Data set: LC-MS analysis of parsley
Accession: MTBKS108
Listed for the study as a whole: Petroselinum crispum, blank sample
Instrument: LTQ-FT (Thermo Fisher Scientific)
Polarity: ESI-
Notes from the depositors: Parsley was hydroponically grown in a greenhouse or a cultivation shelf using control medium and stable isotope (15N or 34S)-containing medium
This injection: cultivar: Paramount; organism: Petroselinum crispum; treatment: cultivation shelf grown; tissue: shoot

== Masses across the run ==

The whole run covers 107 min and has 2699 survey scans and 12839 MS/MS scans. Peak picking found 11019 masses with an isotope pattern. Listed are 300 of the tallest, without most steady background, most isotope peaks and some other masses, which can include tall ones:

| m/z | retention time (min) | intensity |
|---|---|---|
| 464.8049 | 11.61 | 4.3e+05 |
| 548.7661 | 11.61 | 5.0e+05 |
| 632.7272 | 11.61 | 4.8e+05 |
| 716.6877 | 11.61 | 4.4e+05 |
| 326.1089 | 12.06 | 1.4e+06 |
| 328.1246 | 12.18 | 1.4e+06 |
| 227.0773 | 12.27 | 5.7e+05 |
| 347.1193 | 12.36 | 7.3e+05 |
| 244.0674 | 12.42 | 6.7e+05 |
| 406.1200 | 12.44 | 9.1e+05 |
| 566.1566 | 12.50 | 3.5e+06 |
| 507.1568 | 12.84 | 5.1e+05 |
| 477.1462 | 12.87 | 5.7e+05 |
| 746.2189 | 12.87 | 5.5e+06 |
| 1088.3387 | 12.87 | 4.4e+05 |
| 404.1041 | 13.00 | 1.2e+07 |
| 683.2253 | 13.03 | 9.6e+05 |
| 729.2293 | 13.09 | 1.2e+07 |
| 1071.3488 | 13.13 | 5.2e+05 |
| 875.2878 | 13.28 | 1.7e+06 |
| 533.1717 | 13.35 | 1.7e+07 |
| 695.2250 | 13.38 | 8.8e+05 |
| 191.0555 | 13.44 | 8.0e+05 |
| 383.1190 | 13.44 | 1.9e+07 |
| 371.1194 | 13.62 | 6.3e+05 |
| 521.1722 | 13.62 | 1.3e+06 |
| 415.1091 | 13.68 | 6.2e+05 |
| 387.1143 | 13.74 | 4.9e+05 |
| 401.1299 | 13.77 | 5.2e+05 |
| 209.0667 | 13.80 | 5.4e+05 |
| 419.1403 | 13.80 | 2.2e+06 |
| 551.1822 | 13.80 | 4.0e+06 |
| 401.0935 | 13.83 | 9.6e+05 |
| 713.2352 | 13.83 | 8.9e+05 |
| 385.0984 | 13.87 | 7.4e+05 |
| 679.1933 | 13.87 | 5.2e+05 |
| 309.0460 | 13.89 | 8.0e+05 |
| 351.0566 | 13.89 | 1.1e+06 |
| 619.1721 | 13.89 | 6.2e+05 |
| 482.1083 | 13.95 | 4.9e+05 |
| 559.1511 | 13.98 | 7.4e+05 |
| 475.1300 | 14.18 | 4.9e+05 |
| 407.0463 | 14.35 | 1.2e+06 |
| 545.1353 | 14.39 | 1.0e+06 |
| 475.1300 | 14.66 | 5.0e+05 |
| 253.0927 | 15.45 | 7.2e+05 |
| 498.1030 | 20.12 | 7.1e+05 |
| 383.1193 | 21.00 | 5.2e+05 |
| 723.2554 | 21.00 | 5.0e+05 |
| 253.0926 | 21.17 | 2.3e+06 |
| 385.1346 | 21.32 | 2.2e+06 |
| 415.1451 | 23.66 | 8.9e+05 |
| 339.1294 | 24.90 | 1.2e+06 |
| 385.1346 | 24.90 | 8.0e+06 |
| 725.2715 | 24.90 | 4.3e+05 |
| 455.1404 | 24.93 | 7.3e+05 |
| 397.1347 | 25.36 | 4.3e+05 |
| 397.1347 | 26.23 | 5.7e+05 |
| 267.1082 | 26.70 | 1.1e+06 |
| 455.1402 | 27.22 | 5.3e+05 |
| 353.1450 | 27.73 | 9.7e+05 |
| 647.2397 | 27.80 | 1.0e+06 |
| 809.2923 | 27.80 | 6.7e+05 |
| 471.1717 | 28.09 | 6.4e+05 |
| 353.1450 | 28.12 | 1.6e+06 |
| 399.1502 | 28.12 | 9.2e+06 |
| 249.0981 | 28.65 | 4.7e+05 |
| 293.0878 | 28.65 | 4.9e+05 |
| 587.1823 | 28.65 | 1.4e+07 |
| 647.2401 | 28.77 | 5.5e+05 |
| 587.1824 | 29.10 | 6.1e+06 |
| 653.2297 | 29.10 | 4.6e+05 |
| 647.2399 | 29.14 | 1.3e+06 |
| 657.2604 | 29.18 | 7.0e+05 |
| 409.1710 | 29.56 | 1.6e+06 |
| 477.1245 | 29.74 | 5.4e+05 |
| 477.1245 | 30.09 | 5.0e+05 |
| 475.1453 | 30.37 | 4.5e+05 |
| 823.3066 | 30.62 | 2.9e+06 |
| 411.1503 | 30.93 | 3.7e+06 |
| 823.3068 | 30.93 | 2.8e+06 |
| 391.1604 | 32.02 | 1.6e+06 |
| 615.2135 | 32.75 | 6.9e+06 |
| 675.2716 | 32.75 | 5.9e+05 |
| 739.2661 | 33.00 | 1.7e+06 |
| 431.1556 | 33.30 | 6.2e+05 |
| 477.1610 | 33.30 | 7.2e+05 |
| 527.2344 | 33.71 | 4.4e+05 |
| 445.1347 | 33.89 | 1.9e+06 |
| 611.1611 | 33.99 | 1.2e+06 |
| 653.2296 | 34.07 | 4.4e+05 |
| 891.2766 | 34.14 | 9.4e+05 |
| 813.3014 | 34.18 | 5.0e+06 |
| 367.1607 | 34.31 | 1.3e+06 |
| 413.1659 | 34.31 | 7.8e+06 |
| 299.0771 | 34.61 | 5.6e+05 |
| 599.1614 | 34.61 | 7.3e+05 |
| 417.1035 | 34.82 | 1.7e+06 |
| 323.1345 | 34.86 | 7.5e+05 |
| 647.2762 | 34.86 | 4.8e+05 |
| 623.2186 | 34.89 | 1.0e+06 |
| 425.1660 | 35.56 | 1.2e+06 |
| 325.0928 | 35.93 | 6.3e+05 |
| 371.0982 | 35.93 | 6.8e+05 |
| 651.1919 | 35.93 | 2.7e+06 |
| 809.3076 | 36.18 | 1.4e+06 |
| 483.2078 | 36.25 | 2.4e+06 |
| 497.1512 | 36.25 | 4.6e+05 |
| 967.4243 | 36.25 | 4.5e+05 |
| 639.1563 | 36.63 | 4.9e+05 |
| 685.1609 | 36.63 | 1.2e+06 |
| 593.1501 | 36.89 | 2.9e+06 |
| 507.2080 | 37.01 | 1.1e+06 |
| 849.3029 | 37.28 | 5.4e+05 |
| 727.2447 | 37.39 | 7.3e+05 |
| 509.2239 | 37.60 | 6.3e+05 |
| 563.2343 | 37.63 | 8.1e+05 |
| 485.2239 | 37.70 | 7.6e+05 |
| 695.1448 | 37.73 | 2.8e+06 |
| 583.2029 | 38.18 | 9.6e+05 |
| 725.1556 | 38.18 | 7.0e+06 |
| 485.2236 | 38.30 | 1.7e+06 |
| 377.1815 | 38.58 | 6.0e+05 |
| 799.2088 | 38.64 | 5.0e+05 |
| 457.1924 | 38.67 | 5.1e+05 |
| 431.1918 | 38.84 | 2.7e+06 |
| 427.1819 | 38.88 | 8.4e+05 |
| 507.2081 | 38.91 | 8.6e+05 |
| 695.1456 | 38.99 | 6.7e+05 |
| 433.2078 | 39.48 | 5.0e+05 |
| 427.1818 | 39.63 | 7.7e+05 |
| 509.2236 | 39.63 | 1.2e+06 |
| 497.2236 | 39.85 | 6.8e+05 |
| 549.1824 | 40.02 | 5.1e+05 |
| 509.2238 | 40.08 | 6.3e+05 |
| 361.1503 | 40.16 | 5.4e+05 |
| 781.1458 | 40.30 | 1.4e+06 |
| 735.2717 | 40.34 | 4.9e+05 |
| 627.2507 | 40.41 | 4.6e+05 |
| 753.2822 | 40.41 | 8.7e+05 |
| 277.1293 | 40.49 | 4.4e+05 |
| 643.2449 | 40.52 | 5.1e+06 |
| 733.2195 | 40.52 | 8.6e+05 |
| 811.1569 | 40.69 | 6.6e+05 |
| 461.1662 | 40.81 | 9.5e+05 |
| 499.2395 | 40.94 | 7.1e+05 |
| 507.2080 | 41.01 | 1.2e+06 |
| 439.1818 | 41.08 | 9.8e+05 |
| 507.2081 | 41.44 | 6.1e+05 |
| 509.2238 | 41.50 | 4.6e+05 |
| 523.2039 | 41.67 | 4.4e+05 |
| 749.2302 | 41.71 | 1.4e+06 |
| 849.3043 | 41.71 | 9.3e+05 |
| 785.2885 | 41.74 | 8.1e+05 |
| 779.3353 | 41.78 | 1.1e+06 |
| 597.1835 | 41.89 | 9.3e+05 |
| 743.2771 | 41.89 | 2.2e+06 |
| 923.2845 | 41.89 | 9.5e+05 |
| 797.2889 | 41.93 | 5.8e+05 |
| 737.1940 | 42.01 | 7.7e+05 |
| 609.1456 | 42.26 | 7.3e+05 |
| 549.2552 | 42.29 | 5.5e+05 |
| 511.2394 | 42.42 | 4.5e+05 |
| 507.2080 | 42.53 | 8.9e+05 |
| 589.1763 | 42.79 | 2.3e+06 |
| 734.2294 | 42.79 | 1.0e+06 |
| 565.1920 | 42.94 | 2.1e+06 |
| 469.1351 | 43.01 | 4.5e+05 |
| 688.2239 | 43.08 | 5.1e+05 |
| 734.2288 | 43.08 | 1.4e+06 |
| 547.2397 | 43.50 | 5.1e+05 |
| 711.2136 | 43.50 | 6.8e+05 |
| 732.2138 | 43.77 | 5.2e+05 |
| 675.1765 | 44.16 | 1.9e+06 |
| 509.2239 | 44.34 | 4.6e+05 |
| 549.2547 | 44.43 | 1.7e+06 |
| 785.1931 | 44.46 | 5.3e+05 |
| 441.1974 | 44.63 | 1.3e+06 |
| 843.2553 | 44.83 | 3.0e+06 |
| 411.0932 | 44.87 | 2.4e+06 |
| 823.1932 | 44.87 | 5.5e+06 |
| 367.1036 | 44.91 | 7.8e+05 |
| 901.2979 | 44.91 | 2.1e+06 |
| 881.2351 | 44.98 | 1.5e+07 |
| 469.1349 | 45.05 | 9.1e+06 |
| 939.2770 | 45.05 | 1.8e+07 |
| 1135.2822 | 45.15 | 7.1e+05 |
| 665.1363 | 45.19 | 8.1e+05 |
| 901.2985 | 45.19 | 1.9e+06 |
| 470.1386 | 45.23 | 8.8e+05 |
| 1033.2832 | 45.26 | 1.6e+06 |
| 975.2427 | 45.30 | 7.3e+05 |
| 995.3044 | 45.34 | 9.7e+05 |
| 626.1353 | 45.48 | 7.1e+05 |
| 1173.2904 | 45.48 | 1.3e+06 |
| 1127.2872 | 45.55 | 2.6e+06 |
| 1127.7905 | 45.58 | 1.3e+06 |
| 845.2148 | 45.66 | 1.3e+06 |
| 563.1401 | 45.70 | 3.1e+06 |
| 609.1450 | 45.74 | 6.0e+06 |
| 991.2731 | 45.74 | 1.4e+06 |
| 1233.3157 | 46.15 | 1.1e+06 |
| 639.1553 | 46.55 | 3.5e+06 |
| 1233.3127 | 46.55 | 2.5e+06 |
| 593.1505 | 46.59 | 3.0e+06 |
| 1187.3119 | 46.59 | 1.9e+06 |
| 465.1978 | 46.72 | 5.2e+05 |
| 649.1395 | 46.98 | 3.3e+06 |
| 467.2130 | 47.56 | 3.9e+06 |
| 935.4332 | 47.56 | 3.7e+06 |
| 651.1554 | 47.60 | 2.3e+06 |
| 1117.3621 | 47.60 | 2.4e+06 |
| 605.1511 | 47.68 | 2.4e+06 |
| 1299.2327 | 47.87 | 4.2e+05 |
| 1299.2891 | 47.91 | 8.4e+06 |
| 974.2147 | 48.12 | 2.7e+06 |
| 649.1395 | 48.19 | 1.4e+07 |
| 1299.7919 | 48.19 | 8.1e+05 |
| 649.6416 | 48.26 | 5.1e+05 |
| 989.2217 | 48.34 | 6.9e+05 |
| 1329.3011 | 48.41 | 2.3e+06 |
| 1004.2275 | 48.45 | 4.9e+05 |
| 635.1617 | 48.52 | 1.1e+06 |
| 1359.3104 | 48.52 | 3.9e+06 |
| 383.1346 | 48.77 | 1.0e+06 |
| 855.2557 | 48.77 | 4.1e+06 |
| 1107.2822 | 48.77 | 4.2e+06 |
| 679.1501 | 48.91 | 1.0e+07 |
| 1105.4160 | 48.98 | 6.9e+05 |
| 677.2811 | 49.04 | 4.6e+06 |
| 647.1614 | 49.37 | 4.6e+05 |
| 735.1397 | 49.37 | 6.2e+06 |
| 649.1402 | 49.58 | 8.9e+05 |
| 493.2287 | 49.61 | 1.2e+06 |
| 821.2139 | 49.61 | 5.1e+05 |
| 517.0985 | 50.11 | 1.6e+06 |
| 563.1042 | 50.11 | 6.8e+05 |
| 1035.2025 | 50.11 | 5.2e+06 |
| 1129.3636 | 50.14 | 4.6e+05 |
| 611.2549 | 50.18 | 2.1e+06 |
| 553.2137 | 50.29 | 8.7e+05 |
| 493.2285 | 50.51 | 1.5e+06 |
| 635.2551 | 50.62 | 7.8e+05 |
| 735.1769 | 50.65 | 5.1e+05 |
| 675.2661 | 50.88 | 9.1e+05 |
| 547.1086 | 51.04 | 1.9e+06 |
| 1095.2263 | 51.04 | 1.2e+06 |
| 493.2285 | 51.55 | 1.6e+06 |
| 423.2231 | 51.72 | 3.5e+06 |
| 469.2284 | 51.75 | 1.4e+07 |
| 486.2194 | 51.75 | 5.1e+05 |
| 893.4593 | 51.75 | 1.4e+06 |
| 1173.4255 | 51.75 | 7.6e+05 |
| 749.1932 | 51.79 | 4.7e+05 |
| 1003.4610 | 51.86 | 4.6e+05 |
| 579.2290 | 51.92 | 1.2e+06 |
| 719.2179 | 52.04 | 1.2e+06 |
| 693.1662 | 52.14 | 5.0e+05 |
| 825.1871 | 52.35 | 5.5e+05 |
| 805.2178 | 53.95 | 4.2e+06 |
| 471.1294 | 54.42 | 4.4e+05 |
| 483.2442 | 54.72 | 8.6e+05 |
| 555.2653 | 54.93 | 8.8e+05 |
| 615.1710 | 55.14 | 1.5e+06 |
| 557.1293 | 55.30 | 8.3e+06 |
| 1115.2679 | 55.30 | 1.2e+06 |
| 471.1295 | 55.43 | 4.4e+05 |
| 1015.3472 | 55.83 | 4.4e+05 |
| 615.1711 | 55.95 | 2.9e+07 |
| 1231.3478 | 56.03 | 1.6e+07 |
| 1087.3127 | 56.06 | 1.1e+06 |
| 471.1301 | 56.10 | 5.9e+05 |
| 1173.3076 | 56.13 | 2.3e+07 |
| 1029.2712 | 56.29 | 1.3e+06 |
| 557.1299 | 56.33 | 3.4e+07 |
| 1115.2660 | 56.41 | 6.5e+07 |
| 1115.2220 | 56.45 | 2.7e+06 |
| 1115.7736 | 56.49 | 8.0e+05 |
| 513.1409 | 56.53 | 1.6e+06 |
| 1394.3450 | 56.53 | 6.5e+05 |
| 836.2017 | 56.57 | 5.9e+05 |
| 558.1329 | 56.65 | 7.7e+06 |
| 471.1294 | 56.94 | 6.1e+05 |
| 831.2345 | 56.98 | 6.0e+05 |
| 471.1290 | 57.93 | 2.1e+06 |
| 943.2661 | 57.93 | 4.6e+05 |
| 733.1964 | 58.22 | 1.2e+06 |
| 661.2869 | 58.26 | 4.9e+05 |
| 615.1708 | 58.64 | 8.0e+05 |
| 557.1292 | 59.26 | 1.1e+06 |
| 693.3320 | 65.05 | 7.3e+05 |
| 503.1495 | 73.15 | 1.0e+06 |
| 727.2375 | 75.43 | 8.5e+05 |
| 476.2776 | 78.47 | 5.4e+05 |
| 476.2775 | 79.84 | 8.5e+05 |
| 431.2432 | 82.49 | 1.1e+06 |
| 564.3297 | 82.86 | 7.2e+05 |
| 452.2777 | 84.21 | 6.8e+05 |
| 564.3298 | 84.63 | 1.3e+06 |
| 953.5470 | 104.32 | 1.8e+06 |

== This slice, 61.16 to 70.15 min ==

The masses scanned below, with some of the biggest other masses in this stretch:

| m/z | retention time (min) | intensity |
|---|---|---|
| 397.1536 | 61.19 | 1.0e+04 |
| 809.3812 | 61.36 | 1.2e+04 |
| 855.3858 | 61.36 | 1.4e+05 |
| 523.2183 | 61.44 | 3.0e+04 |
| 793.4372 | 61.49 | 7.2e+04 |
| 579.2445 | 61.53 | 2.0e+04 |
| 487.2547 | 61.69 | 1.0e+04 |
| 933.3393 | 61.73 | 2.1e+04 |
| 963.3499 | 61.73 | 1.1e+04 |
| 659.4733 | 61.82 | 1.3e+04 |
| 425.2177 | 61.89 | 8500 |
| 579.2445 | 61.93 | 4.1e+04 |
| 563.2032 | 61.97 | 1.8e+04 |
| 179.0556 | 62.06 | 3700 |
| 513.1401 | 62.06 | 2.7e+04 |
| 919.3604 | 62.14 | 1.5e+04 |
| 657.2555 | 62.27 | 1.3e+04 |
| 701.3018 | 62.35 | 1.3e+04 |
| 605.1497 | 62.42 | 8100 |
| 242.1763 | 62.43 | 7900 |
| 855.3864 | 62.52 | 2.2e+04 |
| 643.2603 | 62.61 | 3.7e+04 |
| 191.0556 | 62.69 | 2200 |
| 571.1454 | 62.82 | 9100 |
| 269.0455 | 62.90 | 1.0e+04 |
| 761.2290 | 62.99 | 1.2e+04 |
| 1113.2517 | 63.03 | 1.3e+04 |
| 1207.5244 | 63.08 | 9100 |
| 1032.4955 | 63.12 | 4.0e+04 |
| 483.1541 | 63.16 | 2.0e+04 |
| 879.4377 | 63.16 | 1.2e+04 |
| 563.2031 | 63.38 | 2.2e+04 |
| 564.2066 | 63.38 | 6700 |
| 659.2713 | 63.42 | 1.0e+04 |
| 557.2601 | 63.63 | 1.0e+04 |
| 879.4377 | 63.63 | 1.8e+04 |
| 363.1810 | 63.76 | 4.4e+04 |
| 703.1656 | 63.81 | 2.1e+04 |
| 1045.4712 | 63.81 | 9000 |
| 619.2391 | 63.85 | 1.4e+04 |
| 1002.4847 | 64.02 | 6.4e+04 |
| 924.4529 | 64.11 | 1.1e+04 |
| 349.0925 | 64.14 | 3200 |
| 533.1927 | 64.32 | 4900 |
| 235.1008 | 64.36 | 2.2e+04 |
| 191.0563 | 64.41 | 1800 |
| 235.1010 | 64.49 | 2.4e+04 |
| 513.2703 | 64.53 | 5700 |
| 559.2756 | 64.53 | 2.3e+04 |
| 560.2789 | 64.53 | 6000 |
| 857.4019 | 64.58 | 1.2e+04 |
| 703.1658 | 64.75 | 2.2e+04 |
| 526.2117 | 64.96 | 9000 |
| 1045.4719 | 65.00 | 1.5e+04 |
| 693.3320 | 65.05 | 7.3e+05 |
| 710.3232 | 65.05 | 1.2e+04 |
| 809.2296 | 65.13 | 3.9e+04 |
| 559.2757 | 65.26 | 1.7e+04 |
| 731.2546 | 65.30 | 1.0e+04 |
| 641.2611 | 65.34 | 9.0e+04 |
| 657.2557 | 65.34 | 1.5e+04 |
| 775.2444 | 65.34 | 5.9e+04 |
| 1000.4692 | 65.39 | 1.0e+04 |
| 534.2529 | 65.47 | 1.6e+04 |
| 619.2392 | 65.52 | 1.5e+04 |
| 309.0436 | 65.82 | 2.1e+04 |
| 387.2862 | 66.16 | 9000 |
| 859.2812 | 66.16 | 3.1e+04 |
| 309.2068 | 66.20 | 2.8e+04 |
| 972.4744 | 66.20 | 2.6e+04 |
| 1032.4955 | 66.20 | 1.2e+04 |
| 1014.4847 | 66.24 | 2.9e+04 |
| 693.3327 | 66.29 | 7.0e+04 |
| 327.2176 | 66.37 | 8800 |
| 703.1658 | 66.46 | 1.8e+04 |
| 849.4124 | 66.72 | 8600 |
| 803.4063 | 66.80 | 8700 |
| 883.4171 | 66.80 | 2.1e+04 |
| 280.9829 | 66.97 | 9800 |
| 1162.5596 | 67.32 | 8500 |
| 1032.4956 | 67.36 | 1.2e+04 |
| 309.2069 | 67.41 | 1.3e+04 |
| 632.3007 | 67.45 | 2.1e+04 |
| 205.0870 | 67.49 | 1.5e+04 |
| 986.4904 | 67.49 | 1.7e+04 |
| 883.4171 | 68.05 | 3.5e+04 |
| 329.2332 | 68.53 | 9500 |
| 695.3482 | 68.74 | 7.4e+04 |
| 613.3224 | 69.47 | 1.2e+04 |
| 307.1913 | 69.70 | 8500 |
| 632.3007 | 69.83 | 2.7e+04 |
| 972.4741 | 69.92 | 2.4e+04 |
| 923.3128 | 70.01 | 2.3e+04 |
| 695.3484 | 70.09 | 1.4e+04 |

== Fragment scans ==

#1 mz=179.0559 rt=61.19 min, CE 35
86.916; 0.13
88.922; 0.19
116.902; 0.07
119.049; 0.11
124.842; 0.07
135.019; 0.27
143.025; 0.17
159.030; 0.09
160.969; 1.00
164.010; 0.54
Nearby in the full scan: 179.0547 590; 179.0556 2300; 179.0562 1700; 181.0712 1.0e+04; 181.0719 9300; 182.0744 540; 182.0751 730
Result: Tentative composition C6H11O6-. Some main peaks are unassigned, so the spectrum may be mixed.

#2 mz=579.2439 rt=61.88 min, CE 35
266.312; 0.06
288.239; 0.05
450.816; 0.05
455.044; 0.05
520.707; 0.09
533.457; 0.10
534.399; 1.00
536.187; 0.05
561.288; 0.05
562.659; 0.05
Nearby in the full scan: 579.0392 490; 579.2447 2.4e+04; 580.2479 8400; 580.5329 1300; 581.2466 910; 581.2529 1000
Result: Tentative composition C29H39O12-. This scan alone may not settle the call. Some main peaks are unassigned, so the spectrum may be mixed.

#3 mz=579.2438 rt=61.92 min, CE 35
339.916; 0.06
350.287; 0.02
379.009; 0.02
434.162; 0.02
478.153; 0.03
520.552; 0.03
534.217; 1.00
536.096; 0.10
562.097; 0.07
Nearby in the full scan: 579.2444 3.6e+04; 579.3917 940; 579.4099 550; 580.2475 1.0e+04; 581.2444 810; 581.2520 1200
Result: Tentative composition C29H39O12-. This scan alone may not settle the call. Some main peaks are unassigned, so the spectrum may be mixed.

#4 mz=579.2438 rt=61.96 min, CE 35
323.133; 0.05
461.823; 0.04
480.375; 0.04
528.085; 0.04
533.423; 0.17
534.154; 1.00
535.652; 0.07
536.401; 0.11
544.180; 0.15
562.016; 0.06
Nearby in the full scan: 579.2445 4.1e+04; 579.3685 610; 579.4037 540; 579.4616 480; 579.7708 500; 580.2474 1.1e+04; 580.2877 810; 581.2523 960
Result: Tentative composition C29H39O12-. This scan alone may not settle the call. Some main peaks are unassigned, so the spectrum may be mixed.

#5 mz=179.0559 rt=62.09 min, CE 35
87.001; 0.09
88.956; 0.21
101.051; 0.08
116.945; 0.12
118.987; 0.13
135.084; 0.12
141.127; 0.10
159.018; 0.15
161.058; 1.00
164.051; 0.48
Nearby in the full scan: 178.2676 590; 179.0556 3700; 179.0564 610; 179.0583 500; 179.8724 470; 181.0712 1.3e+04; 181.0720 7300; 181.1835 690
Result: Tentative composition C6H11O6-. Another ion of the same compound would help confirm this. Some main peaks are unassigned, so the spectrum may be mixed.

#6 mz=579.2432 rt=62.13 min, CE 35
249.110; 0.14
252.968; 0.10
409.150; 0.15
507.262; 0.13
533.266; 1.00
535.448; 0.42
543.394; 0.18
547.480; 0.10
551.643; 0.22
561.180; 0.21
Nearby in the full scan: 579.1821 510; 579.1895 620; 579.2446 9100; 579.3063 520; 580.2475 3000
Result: Tentative composition C29H39O12-. This scan alone may not settle the call. Some main peaks are unassigned, so the spectrum may be mixed.

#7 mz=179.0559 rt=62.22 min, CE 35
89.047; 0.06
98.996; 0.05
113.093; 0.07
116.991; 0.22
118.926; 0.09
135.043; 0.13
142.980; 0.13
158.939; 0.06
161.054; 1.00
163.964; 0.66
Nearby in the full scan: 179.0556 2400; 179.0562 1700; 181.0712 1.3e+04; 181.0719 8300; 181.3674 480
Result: Tentative composition C6H11O6-. Some main peaks are unassigned, so the spectrum may be mixed.

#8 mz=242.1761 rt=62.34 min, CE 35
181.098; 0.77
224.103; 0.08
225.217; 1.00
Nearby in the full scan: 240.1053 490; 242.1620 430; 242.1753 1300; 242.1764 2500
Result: Tentative composition C13H24NO3-. Some main peaks are unassigned, so the spectrum may be mixed.

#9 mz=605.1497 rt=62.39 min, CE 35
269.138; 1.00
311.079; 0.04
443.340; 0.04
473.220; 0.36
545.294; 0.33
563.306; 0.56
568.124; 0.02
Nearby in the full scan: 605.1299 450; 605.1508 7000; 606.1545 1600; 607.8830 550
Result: Composition C28H29O15-; not identified further. This scan alone may not settle the call. Some main peaks are unassigned, so the spectrum may be mixed.

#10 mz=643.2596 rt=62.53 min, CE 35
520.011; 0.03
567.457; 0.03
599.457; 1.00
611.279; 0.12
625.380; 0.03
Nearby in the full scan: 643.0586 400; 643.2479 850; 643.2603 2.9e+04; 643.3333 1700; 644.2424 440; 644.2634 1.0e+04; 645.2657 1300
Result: Tentative composition C34H45O8P2-. Some main peaks are unassigned, so the spectrum may be mixed.

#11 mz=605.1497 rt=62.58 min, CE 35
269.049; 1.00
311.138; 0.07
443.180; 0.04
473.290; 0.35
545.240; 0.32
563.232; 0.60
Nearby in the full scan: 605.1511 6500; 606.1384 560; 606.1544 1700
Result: Composition C28H29O15-; not identified further. This scan alone may not settle the call. Some main peaks are unassigned, so the spectrum may be mixed.

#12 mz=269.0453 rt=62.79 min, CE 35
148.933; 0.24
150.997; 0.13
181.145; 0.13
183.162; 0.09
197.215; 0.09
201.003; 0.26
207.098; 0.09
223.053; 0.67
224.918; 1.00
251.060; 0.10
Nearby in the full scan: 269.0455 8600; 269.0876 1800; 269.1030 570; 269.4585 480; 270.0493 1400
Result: Composition C15H9O5-; not identified further. This scan alone may not settle the call. Some main peaks are unassigned, so the spectrum may be mixed.

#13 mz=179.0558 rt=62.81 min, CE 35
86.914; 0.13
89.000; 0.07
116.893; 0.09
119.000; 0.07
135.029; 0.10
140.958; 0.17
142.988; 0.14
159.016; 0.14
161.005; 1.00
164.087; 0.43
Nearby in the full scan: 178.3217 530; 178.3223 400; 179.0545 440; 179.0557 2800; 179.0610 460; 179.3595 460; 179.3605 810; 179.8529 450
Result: Tentative composition C6H11O6-. Another ion of the same compound would help confirm this. Some main peaks are unassigned, so the spectrum may be mixed. The spectrum may be mixed.

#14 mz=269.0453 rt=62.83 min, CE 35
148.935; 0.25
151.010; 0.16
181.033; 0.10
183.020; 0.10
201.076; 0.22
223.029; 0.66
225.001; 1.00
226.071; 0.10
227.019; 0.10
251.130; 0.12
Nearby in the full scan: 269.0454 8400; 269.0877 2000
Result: Composition C15H9O5-; not identified further. This scan alone may not settle the call. Some main peaks are unassigned, so the spectrum may be mixed.

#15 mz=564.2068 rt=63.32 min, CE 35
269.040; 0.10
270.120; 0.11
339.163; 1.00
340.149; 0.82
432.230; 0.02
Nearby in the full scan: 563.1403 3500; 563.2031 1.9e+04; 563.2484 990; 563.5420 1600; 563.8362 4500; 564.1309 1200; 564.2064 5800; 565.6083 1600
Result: Unassigned. The spectrum may be mixed.

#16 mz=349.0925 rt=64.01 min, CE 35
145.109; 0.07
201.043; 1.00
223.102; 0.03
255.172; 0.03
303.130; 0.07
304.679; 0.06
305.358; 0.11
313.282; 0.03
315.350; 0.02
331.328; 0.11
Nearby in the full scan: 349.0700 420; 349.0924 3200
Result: Tentative composition C17H17O8-. Some main peaks are unassigned, so the spectrum may be mixed.

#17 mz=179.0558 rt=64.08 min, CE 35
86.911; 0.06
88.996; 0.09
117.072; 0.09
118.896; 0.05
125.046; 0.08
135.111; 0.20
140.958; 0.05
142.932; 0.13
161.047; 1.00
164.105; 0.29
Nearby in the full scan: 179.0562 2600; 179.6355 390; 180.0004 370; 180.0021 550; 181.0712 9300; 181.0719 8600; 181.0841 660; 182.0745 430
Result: Ion C6H11O6-, likely [M-H]- of C6H12O6; structure open.

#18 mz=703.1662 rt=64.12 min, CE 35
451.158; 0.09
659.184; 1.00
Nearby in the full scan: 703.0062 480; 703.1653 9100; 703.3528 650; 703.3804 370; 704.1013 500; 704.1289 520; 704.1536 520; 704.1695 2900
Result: Tentative composition C36H31O15-. This scan alone may not settle the call.

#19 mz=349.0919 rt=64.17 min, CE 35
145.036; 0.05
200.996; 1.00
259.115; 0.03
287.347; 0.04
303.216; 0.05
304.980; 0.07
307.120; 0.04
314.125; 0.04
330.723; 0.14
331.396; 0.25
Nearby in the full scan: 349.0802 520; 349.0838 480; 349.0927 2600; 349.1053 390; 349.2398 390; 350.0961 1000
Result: Unknown.

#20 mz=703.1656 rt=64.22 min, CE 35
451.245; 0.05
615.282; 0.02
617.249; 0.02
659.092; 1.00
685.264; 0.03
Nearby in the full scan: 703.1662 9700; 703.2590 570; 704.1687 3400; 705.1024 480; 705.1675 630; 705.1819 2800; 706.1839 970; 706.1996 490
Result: Tentative composition C36H31O15-. This scan alone may not settle the call. Some main peaks are unassigned, so the spectrum may be mixed.

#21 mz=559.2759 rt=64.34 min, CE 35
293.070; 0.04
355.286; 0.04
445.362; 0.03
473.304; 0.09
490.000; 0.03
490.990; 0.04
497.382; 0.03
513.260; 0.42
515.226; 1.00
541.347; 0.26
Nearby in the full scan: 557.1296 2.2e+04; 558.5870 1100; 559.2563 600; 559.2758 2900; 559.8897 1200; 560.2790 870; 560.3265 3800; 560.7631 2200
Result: Tentative composition C27H43O12-. This scan alone may not settle the call. Some main peaks are unassigned, so the spectrum may be mixed.

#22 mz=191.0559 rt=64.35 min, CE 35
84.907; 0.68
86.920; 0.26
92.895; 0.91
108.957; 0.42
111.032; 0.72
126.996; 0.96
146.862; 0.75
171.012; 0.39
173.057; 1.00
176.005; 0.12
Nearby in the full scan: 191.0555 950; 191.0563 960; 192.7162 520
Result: Tentative composition C7H11O6-. Some main peaks are unassigned, so the spectrum may be mixed.

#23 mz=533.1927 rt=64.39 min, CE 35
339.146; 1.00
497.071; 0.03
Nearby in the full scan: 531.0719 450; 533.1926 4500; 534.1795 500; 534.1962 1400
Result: Tentative formulas, best first: C29H29N2O8- 0.28.

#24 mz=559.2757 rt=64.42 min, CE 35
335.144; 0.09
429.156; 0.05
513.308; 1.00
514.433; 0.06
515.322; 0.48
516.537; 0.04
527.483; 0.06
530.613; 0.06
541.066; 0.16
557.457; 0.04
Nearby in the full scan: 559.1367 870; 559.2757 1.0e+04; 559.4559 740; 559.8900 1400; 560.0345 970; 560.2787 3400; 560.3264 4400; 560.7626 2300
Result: Tentative composition C27H43O12-. This scan alone may not settle the call. Some main peaks are unassigned, so the spectrum may be mixed.

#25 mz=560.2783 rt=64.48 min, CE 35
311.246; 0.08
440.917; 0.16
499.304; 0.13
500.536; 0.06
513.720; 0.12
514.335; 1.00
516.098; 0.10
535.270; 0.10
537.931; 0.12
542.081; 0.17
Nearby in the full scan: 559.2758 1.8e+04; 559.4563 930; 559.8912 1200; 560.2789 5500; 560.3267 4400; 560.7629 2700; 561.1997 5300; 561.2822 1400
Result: Tentative composition C27H43O12-. The selected precursor is its M+1 isotope peak. The spectrum may be mixed.

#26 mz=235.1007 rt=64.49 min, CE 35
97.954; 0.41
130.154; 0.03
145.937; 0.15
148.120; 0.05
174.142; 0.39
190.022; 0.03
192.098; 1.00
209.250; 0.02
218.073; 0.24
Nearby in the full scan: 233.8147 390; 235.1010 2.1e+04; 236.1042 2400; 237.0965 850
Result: Tentative composition C10H19O4S-. This scan alone may not settle the call. Some main peaks are unassigned, so the spectrum may be mixed.

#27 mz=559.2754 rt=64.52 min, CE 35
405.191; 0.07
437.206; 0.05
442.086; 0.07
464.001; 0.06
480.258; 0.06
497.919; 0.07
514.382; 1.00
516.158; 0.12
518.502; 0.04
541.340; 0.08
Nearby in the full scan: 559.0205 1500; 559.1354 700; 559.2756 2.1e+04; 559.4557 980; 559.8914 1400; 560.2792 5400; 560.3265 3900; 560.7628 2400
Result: Tentative composition C27H43O12-. This scan alone may not settle the call. Some main peaks are unassigned, so the spectrum may be mixed.

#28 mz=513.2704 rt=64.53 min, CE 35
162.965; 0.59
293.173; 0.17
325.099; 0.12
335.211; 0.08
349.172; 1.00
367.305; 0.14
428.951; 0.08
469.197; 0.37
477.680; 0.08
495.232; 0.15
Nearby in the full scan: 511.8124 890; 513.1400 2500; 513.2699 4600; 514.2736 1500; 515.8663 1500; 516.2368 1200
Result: Tentative composition C26H41O10-. Another ion of the same compound would help confirm this. Some main peaks are unassigned, so the spectrum may be mixed.

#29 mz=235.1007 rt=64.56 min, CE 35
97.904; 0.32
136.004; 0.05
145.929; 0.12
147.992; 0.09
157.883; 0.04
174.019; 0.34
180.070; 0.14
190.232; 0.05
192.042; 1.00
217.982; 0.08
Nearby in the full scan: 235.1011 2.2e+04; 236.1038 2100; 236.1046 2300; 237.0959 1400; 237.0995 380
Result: Tentative composition C10H19O4S-. This scan alone may not settle the call. Some main peaks are unassigned, so the spectrum may be mixed.

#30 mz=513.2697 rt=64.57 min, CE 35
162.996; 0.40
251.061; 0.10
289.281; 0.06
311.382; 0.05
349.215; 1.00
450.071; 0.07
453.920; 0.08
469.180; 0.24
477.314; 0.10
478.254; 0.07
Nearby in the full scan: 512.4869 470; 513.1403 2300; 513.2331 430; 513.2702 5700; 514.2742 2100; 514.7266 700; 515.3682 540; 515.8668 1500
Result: Tentative composition C26H41O10-. Another ion of the same compound would help confirm this.

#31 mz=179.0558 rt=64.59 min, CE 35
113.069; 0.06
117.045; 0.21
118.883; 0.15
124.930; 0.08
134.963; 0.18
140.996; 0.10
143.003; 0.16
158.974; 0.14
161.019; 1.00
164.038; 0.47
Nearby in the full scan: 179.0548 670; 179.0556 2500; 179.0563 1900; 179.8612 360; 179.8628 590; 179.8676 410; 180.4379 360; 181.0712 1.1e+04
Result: Tentative composition C6H11O6-. This scan alone may not settle the call. Some main peaks are unassigned, so the spectrum may be mixed. The spectrum may be mixed.

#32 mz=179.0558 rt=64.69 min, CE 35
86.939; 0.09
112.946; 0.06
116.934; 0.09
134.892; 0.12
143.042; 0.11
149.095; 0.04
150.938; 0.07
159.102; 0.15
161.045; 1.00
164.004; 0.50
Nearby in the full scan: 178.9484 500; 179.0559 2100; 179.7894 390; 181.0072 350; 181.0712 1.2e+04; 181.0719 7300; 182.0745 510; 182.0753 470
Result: Ion C6H11O6-, likely [M-H]- of C6H12O6; structure open. Confidence 0.80.
Possible structures for C6H12O6 [M-H]- (probability):
3-deoxy-arabino-hexonic acid, O=C(O)C(O)CC(O)C(O)CO (0.11)
2-deoxy-gluconic acid, O=C(O)CC(O)C(O)C(O)CO (0.04)
other (0.85)
Peak formulas, by exact mass:
m/z 161.045 C6H9O5-

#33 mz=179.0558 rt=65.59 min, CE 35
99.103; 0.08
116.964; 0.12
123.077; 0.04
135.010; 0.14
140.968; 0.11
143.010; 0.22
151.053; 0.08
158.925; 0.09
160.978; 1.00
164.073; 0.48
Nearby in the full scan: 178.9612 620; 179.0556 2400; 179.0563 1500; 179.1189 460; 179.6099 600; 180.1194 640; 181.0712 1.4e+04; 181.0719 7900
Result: Tentative composition C6H11O6-. Some main peaks are unassigned, so the spectrum may be mixed. The spectrum may be mixed.

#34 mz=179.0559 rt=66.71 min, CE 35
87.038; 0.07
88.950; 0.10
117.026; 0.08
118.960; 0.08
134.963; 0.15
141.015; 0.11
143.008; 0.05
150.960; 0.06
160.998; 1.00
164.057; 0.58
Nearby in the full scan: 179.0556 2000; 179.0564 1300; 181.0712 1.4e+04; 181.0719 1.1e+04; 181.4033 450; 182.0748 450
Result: Tentative composition C6H11O6-. This scan alone may not settle the call. Some main peaks are unassigned, so the spectrum may be mixed.

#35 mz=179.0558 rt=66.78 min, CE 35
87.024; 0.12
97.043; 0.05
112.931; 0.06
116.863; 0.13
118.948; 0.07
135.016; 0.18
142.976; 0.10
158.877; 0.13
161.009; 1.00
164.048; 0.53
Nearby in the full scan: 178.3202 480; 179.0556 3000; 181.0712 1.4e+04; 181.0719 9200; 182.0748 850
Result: Tentative composition C6H11O6-. Some main peaks are unassigned, so the spectrum may be mixed.

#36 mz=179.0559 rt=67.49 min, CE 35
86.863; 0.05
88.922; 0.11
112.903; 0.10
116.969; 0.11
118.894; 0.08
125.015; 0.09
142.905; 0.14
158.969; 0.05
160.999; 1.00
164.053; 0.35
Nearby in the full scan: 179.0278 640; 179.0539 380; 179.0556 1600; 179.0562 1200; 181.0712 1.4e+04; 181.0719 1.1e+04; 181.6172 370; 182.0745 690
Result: Tentative composition C6H11O6-. Some main peaks are unassigned, so the spectrum may be mixed. The spectrum may be mixed.

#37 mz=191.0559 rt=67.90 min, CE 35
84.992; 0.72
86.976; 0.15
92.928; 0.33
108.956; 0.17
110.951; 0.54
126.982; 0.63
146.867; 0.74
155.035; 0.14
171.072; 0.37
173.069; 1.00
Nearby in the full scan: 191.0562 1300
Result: Tentative composition C7H11O6-. Some main peaks are unassigned, so the spectrum may be mixed.

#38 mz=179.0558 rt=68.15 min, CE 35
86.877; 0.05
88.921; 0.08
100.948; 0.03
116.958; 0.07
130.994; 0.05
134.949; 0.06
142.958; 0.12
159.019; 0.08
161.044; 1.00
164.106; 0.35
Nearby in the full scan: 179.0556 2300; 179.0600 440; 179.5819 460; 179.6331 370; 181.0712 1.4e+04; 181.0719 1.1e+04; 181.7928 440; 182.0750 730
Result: Ion C6H11O6-, likely [M-H]- of C6H12O6; structure open.

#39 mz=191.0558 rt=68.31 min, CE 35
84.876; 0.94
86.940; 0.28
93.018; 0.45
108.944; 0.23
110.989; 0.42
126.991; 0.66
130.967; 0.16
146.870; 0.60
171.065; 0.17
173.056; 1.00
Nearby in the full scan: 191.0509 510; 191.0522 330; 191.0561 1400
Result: Tentative composition C7H11O6-. Some main peaks are unassigned, so the spectrum may be mixed.

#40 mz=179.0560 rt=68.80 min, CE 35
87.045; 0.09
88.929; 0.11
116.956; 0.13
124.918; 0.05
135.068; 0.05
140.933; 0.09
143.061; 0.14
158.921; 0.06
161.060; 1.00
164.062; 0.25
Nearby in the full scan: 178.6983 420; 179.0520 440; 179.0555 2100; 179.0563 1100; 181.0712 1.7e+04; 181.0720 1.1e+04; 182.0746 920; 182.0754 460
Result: Tentative composition C6H11O6-. Some main peaks are unassigned, so the spectrum may be mixed.

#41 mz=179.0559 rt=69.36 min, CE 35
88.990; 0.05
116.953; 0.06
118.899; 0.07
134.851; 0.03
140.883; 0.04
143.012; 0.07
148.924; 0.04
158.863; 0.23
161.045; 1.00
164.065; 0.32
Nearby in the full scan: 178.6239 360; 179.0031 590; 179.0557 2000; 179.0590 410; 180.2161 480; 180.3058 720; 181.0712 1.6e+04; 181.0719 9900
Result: Ion C6H11O6-, likely [M-H]- of C6H12O6; structure open. Confidence 0.76.
Possible structures for C6H12O6 [M-H]- (probability):
3-deoxy-arabino-hexonic acid, O=C(O)C(O)CC(O)C(O)CO (0.17)
2-deoxy-gluconic acid, O=C(O)CC(O)C(O)C(O)CO (0.04)
other (0.79)
Peak formulas, by exact mass:
m/z 161.045 C6H9O5-

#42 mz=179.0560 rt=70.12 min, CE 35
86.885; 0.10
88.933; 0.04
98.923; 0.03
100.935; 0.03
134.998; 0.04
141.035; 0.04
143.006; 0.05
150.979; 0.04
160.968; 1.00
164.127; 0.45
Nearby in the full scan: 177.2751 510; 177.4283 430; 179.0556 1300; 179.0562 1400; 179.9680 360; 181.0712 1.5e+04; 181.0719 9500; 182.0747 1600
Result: Tentative composition C6H11O6-. Some main peaks are unassigned, so the spectrum may be mixed.

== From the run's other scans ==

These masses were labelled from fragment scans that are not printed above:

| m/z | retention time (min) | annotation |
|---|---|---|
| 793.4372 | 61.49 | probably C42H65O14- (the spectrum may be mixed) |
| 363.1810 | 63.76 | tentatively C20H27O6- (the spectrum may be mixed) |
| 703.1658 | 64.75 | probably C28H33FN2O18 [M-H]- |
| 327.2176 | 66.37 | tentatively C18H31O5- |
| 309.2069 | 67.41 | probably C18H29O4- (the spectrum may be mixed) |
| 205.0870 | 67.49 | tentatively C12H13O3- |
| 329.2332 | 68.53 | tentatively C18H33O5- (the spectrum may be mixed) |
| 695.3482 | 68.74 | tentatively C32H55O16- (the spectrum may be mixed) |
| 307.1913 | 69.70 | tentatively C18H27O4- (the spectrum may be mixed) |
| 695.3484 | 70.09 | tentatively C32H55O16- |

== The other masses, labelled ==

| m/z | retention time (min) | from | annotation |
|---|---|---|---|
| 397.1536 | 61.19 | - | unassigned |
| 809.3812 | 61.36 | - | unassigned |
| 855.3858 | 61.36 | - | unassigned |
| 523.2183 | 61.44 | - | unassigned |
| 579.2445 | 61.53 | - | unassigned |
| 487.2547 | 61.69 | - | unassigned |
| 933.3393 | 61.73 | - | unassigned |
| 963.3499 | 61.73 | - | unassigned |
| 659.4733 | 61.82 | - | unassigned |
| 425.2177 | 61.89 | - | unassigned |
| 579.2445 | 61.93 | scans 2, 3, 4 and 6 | tentatively C29H39O12- (the spectrum may be mixed) |
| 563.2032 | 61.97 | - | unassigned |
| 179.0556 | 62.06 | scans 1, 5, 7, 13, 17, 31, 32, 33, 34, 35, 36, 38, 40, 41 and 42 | probably C6H12O6 [M-H]- |
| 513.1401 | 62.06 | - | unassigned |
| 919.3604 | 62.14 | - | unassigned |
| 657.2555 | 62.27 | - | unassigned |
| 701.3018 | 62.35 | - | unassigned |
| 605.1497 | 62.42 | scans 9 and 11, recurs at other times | probably C28H29O15- (the spectrum may be mixed) (perhaps background, or a peak's tail) |
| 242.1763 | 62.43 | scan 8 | tentatively C13H24NO3- (the spectrum may be mixed) |
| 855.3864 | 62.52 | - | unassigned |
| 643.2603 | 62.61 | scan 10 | tentatively C34H45O8P2- (the spectrum may be mixed) |
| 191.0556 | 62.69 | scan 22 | tentatively C7H11O6- (the spectrum may be mixed) |
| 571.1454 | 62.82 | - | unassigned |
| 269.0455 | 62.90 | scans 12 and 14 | probably C15H9O5- (the spectrum may be mixed) |
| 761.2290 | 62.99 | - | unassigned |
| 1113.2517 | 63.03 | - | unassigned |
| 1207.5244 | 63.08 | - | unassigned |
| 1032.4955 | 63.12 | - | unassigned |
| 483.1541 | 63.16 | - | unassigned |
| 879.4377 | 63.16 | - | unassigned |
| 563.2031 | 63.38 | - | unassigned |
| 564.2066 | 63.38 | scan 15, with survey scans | probably an isotope peak of 563.2031 |
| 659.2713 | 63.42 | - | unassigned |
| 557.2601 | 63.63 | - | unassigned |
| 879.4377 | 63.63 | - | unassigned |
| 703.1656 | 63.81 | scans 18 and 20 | tentatively C36H31O15- |
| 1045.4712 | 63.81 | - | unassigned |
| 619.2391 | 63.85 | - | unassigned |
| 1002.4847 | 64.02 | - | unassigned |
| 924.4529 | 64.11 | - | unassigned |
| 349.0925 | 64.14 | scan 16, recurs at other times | tentatively C17H17O8- (the spectrum may be mixed) (perhaps background, or a peak's tail) |
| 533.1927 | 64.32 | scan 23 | unassigned |
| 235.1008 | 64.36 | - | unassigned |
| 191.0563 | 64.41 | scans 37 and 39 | tentatively C7H11O6- (the spectrum may be mixed) |
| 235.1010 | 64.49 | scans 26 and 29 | tentatively C10H19O4S- (the spectrum may be mixed) |
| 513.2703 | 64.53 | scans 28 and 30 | tentatively C26H41O10- (the spectrum may be mixed) |
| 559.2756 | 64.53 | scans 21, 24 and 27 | tentatively C27H43O12- (the spectrum may be mixed) |
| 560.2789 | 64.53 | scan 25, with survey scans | probably an isotope peak of 559.2756 |
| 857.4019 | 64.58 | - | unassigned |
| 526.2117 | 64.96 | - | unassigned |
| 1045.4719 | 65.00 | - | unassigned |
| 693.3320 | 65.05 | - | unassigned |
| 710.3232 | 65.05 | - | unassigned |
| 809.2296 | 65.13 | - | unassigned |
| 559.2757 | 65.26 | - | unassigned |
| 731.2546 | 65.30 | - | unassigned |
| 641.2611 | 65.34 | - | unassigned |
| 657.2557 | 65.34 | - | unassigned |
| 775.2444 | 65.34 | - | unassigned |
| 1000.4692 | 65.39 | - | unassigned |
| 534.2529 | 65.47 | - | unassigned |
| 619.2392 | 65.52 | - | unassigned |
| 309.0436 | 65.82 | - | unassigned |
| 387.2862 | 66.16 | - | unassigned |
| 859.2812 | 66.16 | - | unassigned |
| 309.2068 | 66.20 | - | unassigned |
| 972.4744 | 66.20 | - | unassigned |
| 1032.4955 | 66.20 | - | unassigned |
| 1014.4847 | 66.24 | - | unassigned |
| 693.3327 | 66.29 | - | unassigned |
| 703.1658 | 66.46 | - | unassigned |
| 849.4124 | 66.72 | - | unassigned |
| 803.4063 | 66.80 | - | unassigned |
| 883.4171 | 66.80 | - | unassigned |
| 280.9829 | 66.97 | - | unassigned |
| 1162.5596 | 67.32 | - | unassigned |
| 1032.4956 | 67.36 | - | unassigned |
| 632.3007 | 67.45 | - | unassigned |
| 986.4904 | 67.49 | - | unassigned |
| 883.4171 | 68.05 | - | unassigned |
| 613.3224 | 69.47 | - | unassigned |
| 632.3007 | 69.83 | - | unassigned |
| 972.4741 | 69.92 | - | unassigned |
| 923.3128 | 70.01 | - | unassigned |